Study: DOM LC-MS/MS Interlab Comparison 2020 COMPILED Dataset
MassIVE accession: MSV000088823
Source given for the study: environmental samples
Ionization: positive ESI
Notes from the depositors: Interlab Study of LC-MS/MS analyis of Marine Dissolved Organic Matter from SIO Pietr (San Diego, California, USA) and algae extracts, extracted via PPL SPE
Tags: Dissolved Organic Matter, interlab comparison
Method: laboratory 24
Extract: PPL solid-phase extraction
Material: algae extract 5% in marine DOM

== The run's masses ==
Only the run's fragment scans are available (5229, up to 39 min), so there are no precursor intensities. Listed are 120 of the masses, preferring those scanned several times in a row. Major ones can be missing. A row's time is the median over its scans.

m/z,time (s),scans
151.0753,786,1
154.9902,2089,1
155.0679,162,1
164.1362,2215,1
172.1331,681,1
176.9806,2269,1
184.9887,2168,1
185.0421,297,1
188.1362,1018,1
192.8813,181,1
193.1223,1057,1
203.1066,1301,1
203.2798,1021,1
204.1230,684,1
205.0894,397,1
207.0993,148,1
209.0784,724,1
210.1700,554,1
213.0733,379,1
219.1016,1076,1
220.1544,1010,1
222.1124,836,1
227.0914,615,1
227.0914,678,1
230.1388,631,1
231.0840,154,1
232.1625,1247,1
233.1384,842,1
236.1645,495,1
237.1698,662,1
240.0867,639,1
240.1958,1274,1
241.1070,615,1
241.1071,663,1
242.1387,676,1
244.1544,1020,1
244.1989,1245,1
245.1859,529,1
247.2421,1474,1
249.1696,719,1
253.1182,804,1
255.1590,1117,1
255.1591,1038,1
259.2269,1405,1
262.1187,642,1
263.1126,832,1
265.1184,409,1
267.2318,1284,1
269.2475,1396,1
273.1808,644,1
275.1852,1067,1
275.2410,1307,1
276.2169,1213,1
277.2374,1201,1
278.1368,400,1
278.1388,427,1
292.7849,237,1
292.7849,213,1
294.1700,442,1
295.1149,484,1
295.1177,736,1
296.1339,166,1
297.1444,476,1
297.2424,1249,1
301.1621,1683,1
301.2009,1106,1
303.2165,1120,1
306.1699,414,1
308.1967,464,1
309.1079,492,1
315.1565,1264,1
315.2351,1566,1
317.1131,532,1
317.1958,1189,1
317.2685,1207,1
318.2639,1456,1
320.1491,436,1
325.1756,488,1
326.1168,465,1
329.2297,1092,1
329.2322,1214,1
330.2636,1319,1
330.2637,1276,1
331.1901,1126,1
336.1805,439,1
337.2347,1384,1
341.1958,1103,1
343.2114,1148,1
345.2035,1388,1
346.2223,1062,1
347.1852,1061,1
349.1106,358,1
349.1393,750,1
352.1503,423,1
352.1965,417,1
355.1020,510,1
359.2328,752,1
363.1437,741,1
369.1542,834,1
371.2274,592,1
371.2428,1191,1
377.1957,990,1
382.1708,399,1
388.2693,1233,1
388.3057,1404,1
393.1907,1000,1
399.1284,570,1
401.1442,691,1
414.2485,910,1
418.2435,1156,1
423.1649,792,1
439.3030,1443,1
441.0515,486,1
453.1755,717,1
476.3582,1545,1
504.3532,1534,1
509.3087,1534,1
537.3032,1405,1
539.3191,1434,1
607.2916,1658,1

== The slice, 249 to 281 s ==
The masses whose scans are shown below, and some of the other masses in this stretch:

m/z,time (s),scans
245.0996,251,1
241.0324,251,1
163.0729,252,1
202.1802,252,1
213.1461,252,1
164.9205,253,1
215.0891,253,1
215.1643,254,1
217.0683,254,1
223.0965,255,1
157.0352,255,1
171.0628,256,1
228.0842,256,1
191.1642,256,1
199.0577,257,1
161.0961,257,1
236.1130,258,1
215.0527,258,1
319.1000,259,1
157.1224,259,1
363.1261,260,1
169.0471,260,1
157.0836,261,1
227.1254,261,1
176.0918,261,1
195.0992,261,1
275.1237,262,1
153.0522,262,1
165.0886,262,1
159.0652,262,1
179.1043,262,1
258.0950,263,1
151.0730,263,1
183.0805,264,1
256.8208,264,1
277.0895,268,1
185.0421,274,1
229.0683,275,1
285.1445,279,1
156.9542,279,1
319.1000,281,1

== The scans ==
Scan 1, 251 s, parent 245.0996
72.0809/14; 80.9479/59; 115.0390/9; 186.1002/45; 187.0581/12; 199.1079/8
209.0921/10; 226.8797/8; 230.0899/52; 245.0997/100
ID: Fragments with one fitting formula: 72.0809 C4H10N+. Formula: undetermined. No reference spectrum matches.

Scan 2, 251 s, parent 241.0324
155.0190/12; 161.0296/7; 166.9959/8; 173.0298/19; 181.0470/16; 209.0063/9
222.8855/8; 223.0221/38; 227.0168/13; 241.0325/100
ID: Losses from the precursor: H2O to 223.0221, CH4O to 209.0063. Formula: undetermined. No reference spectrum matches.

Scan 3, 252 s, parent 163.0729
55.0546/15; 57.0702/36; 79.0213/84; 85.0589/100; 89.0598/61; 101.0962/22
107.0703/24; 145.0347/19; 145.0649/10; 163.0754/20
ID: Ion C10H11O2+, likely [M+H]+ of C10H10O2; structure open. Some main peaks are unassigned, so the spectrum may be mixed.

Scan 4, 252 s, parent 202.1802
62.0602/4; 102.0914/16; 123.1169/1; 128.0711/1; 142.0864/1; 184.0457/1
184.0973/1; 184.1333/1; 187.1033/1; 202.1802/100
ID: Likely 4-Hydroxy-1-(2-hydroxyethyl)-2,2,6,6-tetramethylpiperidine, CC1(C)CC(O)CC(C)(C)N1CCO (C11H23NO2, [M+H]+). Confidence 0.75. Class: Piperidines.
Annotated peaks: 62.0602 = C2H8NO+; 102.0914 = C5H12NO+; 123.1169 = C9H15+; 202.1802 = C11H24NO2+ precursor
Chance of each structure for C11H23NO2 [M+H]+: 75% 4-Hydroxy-1-(2-hydroxyethyl)-2,2,6,6-tetramethylpiperidine, CC1(C)CC(O)CC(C)(C)N1CCO; 4% 1-(2-hydroxyethyl)-2,2,5,6-tetramethylpiperidin-4-ol, CC1C(O)CC(C)(C)N(CCO)C1C; 4% 1-(2-hydroxyethyl)-2,2,5,5-tetramethylpiperidin-4-ol, CC1(C)CN(CCO)C(C)(C)CC1O; 17% other

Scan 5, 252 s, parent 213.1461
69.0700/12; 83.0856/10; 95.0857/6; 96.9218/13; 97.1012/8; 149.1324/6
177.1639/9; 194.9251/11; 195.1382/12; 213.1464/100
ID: Formula: undetermined. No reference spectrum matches.

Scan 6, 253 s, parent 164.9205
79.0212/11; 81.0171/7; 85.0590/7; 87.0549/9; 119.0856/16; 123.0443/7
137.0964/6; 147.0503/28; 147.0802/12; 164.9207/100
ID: Formula: undetermined. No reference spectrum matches.

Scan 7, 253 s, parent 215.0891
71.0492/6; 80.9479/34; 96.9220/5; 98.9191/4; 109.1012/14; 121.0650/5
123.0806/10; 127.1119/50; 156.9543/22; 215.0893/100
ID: Tentative composition C8H16NaO5+. This spectrum alone may not be enough to confirm it. Confidence 0.74.
Annotated peaks: 71.0492 = C4H7O+; 121.0650 = C8H9O+; 123.0806 = C8H11O+; 215.0893 = C8H16NaO5+ precursor

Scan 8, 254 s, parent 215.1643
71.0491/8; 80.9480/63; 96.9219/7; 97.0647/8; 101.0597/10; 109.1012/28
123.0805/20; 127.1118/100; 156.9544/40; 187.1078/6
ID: Tentative composition C12H23O3+. Confidence 0.59.
Annotated peaks: 71.0491 = C4H7O+; 97.0647 = C6H9O+; 101.0597 = C5H9O2+; 109.1012 = C8H13+; 127.1118 = C8H15O+

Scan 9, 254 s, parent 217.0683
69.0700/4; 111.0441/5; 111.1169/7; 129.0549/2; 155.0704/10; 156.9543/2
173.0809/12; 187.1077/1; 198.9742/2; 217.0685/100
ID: Tentative composition C7H14NaO6+. Possibly formed in the source.

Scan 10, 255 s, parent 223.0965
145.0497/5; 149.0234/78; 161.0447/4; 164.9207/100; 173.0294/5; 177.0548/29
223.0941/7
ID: Ion formula C12H15O4+; adduct and structure open. Confidence 0.99. Class: Benzene and substituted derivatives.
Annotated peaks: 145.0497 = C6H9O4+; 149.0234 = C8H5O3+; 177.0548 = C10H9O3+; 223.0941 = C12H15O4+ precursor

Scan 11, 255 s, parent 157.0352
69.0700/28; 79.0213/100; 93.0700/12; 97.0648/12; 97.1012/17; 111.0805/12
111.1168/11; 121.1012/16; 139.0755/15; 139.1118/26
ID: Tentative composition C4H13O2S2+. Some main peaks are unassigned, so the spectrum may be mixed.

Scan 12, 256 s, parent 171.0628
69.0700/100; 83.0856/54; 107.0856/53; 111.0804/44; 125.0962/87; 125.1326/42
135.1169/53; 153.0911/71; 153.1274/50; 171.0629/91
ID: Ion C6H12NaO4+, likely [M+Na]+ of C6H12O4; structure open.

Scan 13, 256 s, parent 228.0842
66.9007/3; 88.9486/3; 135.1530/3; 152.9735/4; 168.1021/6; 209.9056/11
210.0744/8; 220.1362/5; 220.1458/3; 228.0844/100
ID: Losses from the precursor: H2O to 210.0744. Formula: undetermined. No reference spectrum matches.

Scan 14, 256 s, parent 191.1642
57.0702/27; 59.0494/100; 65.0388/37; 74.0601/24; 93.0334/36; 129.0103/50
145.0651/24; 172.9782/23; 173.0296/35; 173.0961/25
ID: Ion C10H23O3+, likely [M+H]+ of C10H22O3; structure open.

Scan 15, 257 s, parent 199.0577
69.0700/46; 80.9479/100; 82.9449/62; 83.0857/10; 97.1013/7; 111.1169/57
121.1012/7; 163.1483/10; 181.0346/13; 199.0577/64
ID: Tentative composition C7H12NaO5+. Some main peaks are unassigned, so the spectrum may be mixed.

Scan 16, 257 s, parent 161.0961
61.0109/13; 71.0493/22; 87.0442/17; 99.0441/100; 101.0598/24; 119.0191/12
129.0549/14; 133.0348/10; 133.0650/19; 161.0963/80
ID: Tentative composition C11H13O+. Another ion of the same compound would help confirm this.

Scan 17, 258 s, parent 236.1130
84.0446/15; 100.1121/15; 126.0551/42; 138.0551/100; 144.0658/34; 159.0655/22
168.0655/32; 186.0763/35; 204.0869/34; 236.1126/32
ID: Ion C9H18NO6+, likely [M+H]+ of C9H17NO6; structure open. Confidence 0.97. Class: Organooxygen compounds.
Annotated peaks: 84.0446 = C4H6NO+; 100.1121 = C6H14N+; 126.0551 = C6H8NO2+; 138.0551 = C7H8NO2+; 144.0658 = C6H10NO3+; 159.0655 = C7H11O4+; 168.0655 = C8H10NO3+; 186.0763 = C8H12NO4+; 204.0869 = C8H14NO5+; 236.1126 = C9H18NO6+ precursor
Chance of each structure for C9H17NO6 [M+H]+: 13% COC1C(O)C(CO)OC(O)C1NC(C)=O; 10% Methyl 2-acetamido-2-deoxy-glucopyranoside, COC1OC(CO)C(O)C(O)C1NC(C)=O; 77% other

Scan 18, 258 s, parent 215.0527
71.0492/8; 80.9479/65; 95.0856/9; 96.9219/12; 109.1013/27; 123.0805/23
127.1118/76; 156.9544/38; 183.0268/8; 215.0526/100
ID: Tentative composition C7H12NaO6+.

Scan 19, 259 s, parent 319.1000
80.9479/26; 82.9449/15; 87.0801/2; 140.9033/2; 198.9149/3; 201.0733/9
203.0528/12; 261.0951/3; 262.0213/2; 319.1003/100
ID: Ion C11H20NaO9+, likely [M+Na]+ of C11H20O9; structure open.

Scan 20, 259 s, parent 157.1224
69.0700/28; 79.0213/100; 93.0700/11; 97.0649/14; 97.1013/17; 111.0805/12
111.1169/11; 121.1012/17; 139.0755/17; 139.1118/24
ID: Ion C9H17O2+, likely [M+H]+ of C9H16O2; structure open. Confidence 0.95.
Annotated peaks: 69.0700 = C5H9+; 93.0700 = C7H9+; 97.0649 = C6H9O+; 97.1013 = C7H13+; 111.0805 = C7H11O+; 111.1169 = C8H15+; 121.1012 = C9H13+; 139.1118 = C9H15O+
Chance of each structure for C9H16O2 [M+H]+: 10% Delta-nonalactone, CCCCC1CCCC(=O)O1; 90% other

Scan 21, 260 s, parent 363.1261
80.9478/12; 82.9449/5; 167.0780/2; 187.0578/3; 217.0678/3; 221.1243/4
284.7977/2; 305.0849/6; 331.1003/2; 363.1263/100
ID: Tentative composition C13H24NaO10+. A better scan would help confirm this.

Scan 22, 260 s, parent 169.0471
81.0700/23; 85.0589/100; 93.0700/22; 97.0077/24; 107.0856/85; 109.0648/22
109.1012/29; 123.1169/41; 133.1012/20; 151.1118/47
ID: Tentative composition C6H10NaO4+. Some main peaks are unassigned, so the spectrum may be mixed.

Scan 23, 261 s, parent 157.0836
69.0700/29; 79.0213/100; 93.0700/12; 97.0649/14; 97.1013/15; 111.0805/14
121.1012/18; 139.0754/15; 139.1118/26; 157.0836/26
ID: Ion C6H14NaO3+, likely [M+Na]+ of C6H14O3; structure open. Some main peaks are unassigned, so the spectrum may be mixed.

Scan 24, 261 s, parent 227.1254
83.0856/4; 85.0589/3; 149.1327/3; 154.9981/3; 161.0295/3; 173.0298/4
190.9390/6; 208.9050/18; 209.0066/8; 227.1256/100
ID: Tentative composition C10H20NaO4+. A better scan would help confirm this.

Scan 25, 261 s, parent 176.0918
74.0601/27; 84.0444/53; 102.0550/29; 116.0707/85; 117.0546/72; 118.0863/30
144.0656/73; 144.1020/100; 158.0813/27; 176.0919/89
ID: Ion C7H14NO4+, likely [M+H]+ of C7H13NO4; structure open. Confidence 0.93. Class: Carboxylic acids and derivatives.
Annotated peaks: 74.0601 = C3H8NO+; 84.0444 = C4H6NO+; 102.0550 = C4H8NO2+; 116.0707 = C5H10NO2+; 117.0546 = C5H9O3+; 118.0863 = C5H12NO2+; 144.0656 = C6H10NO3+; 158.0813 = C7H12NO3+; 176.0919 = C7H14NO4+ precursor

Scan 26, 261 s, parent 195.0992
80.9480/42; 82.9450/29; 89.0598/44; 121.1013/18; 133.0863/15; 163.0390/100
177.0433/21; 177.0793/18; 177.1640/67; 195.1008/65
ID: Fragments with one fitting formula: 133.0863 C6H13O3+, 89.0598 C4H9O2+. Formula: undetermined. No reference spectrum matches.

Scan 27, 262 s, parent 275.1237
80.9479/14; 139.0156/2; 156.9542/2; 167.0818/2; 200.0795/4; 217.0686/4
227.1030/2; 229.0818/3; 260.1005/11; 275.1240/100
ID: Ion C11H19N2O6+, likely [M+H]+ of C11H18N2O6; structure open. Confidence 0.94. Class: Carboxylic acids and derivatives.
Annotated peaks: 167.0818 = C8H11N2O2+; 200.0795 = C8H12N2O4+•; 227.1030 = C10H15N2O4+; 229.0818 = C9H13N2O5+; 260.1005 = C10H16N2O6+•; 275.1240 = C11H19N2O6+ precursor

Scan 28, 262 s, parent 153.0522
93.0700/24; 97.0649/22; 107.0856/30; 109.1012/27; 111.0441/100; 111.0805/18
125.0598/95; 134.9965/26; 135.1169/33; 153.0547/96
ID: Fragments with one fitting formula: 111.0441 C6H7O2+, 97.0649 C6H9O+. Formula: undetermined. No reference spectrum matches.

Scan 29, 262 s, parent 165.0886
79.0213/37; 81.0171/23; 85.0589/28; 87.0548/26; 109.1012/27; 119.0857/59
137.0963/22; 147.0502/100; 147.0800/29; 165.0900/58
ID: Fragments with one fitting formula: 109.1012 C8H13+. Formula: undetermined. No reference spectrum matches.

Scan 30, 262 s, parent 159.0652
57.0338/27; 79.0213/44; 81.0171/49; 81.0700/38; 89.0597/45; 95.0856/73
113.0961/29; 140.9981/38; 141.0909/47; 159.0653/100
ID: Ion formula C7H11O4+; adduct and structure open. Possibly formed in the source. Confidence 1.00.
Annotated peaks: 57.0338 = C3H5O+; 81.0700 = C6H9+; 89.0597 = C4H9O2+; 159.0653 = C7H11O4+ precursor

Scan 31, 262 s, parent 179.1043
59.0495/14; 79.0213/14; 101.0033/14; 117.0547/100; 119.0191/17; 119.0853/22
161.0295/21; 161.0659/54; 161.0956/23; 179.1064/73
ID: Fragments with one fitting formula: 117.0547 C5H9O3+, 59.0495 C3H7O+. Formula: undetermined. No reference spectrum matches.

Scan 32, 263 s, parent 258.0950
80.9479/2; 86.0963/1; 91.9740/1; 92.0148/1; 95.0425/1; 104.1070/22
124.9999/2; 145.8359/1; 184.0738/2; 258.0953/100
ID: [M+Na]+ of C9H17NO6; a weak lead is Methyl 2-acetamido-2-deoxy-glucopyranoside, COC1OC(CO)C(O)C(O)C1NC(C)=O or something close to it. Confidence 0.56. Class: Organooxygen compounds. Another ion of the same compound would help confirm this.
Annotated peaks: 86.0963 = C5H12N+; 104.1070 = C5H14NO+; 258.0953 = C9H17NNaO6+ precursor

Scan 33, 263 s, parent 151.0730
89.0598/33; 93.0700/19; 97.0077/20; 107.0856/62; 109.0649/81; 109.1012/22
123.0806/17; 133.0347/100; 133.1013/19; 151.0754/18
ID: Ion formula C9H11O2+; adduct and structure open. Confidence 0.92.
Annotated peaks: 93.0700 = C7H9+; 107.0856 = C8H11+; 109.0649 = C7H9O+; 123.0806 = C8H11O+; 151.0754 = C9H11O2+ precursor

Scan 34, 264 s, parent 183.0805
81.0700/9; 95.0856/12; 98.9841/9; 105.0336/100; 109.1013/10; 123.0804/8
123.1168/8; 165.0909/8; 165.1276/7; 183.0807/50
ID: [M+H]+ of C13H10O; a weak lead is Benzophenone, O=C(c1ccccc1)c1ccccc1 or something close to it. Confidence 0.55.
Annotated peaks: 105.0336 = C7H5O+; 183.0807 = C13H11O+ precursor
Chance of each structure for C13H10O [M+H]+: 32% Benzophenone, O=C(c1ccccc1)c1ccccc1; 68% other

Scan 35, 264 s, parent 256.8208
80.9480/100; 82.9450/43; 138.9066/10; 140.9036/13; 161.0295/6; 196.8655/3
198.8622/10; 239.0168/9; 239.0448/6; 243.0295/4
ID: Likely inorganic or metal-containing ion. Confidence 0.80.

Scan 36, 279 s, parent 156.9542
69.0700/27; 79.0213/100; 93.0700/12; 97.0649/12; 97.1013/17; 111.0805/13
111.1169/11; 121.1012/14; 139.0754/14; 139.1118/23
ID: Formula: undetermined. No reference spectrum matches.

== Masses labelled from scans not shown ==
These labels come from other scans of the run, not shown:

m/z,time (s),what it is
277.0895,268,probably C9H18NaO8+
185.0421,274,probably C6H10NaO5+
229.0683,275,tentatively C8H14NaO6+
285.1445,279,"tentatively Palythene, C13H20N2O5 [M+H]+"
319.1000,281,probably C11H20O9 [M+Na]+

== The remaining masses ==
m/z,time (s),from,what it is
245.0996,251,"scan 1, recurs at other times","unassigned (perhaps background, or a peak's tail)"
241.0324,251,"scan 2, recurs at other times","unassigned (perhaps background, or a peak's tail)"
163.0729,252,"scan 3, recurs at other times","probably C10H10O2 [M+H]+ (the spectrum may be mixed) (perhaps background, or a peak's tail)"
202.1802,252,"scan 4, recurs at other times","likely 4-Hydroxy-1-(2-hydroxyethyl)-2,2,6,6-tetramethylpiperidine, C11H23NO2 [M+H]+, usually a lab contaminant (perhaps background, or a peak's tail)"
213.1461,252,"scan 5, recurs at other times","unassigned (perhaps background, or a peak's tail)"
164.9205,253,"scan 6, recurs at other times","unassigned (perhaps background, or a peak's tail)"
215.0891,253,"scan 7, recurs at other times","tentatively C8H16NaO5+ (perhaps background, or a peak's tail)"
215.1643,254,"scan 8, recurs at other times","tentatively C12H23O3+ (perhaps background, or a peak's tail)"
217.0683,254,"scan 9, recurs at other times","tentatively C7H14NaO6+ (perhaps background, or a peak's tail)"
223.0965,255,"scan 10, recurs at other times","C12H15O4+ (perhaps background, or a peak's tail)"
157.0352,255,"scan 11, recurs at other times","tentatively C4H13O2S2+ (the spectrum may be mixed) (perhaps background, or a peak's tail)"
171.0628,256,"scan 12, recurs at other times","probably C6H12O4 [M+Na]+ (perhaps background, or a peak's tail)"
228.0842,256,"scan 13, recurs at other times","unassigned (perhaps background, or a peak's tail)"
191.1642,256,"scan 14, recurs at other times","probably C10H22O3 [M+H]+ (perhaps background, or a peak's tail)"
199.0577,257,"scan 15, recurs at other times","tentatively C7H12NaO5+ (the spectrum may be mixed) (perhaps background, or a peak's tail)"
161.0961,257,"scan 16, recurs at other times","tentatively C11H13O+ (perhaps background, or a peak's tail)"
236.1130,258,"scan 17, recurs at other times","probably C9H17NO6 [M+H]+ (perhaps background, or a peak's tail)"
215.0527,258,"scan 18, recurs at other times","tentatively C7H12NaO6+ (perhaps background, or a peak's tail)"
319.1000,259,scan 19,probably C11H20O9 [M+Na]+
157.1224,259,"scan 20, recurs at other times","probably C9H16O2 [M+H]+ (perhaps background, or a peak's tail)"
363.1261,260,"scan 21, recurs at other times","tentatively C13H24NaO10+ (perhaps background, or a peak's tail)"
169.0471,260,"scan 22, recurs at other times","tentatively C6H10NaO4+ (the spectrum may be mixed) (perhaps background, or a peak's tail)"
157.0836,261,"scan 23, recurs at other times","probably C6H14O3 [M+Na]+ (the spectrum may be mixed) (perhaps background, or a peak's tail)"
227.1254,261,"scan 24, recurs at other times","tentatively C10H20NaO4+ (perhaps background, or a peak's tail)"
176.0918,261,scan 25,probably C7H13NO4 [M+H]+
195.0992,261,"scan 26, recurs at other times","unassigned (perhaps background, or a peak's tail)"
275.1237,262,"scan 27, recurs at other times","probably C11H18N2O6 [M+H]+ (perhaps background, or a peak's tail)"
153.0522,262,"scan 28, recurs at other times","unassigned (perhaps background, or a peak's tail)"
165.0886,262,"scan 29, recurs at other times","unassigned (perhaps background, or a peak's tail)"
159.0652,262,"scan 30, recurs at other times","C7H11O4+ (perhaps background, or a peak's tail)"
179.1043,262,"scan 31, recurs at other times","unassigned (perhaps background, or a peak's tail)"
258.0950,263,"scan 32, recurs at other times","tentatively Methyl 2-acetamido-2-deoxy-glucopyranoside or an isomer, C9H17NO6 [M+Na]+ (perhaps background, or a peak's tail)"
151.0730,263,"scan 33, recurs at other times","C9H11O2+ (perhaps background, or a peak's tail)"
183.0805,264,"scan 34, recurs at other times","tentatively Benzophenone or an isomer, C13H10O [M+H]+, usually a lab contaminant (perhaps background, or a peak's tail)"
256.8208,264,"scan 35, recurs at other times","probably an inorganic or metal-containing ion (perhaps background, or a peak's tail)"
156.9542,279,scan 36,unassigned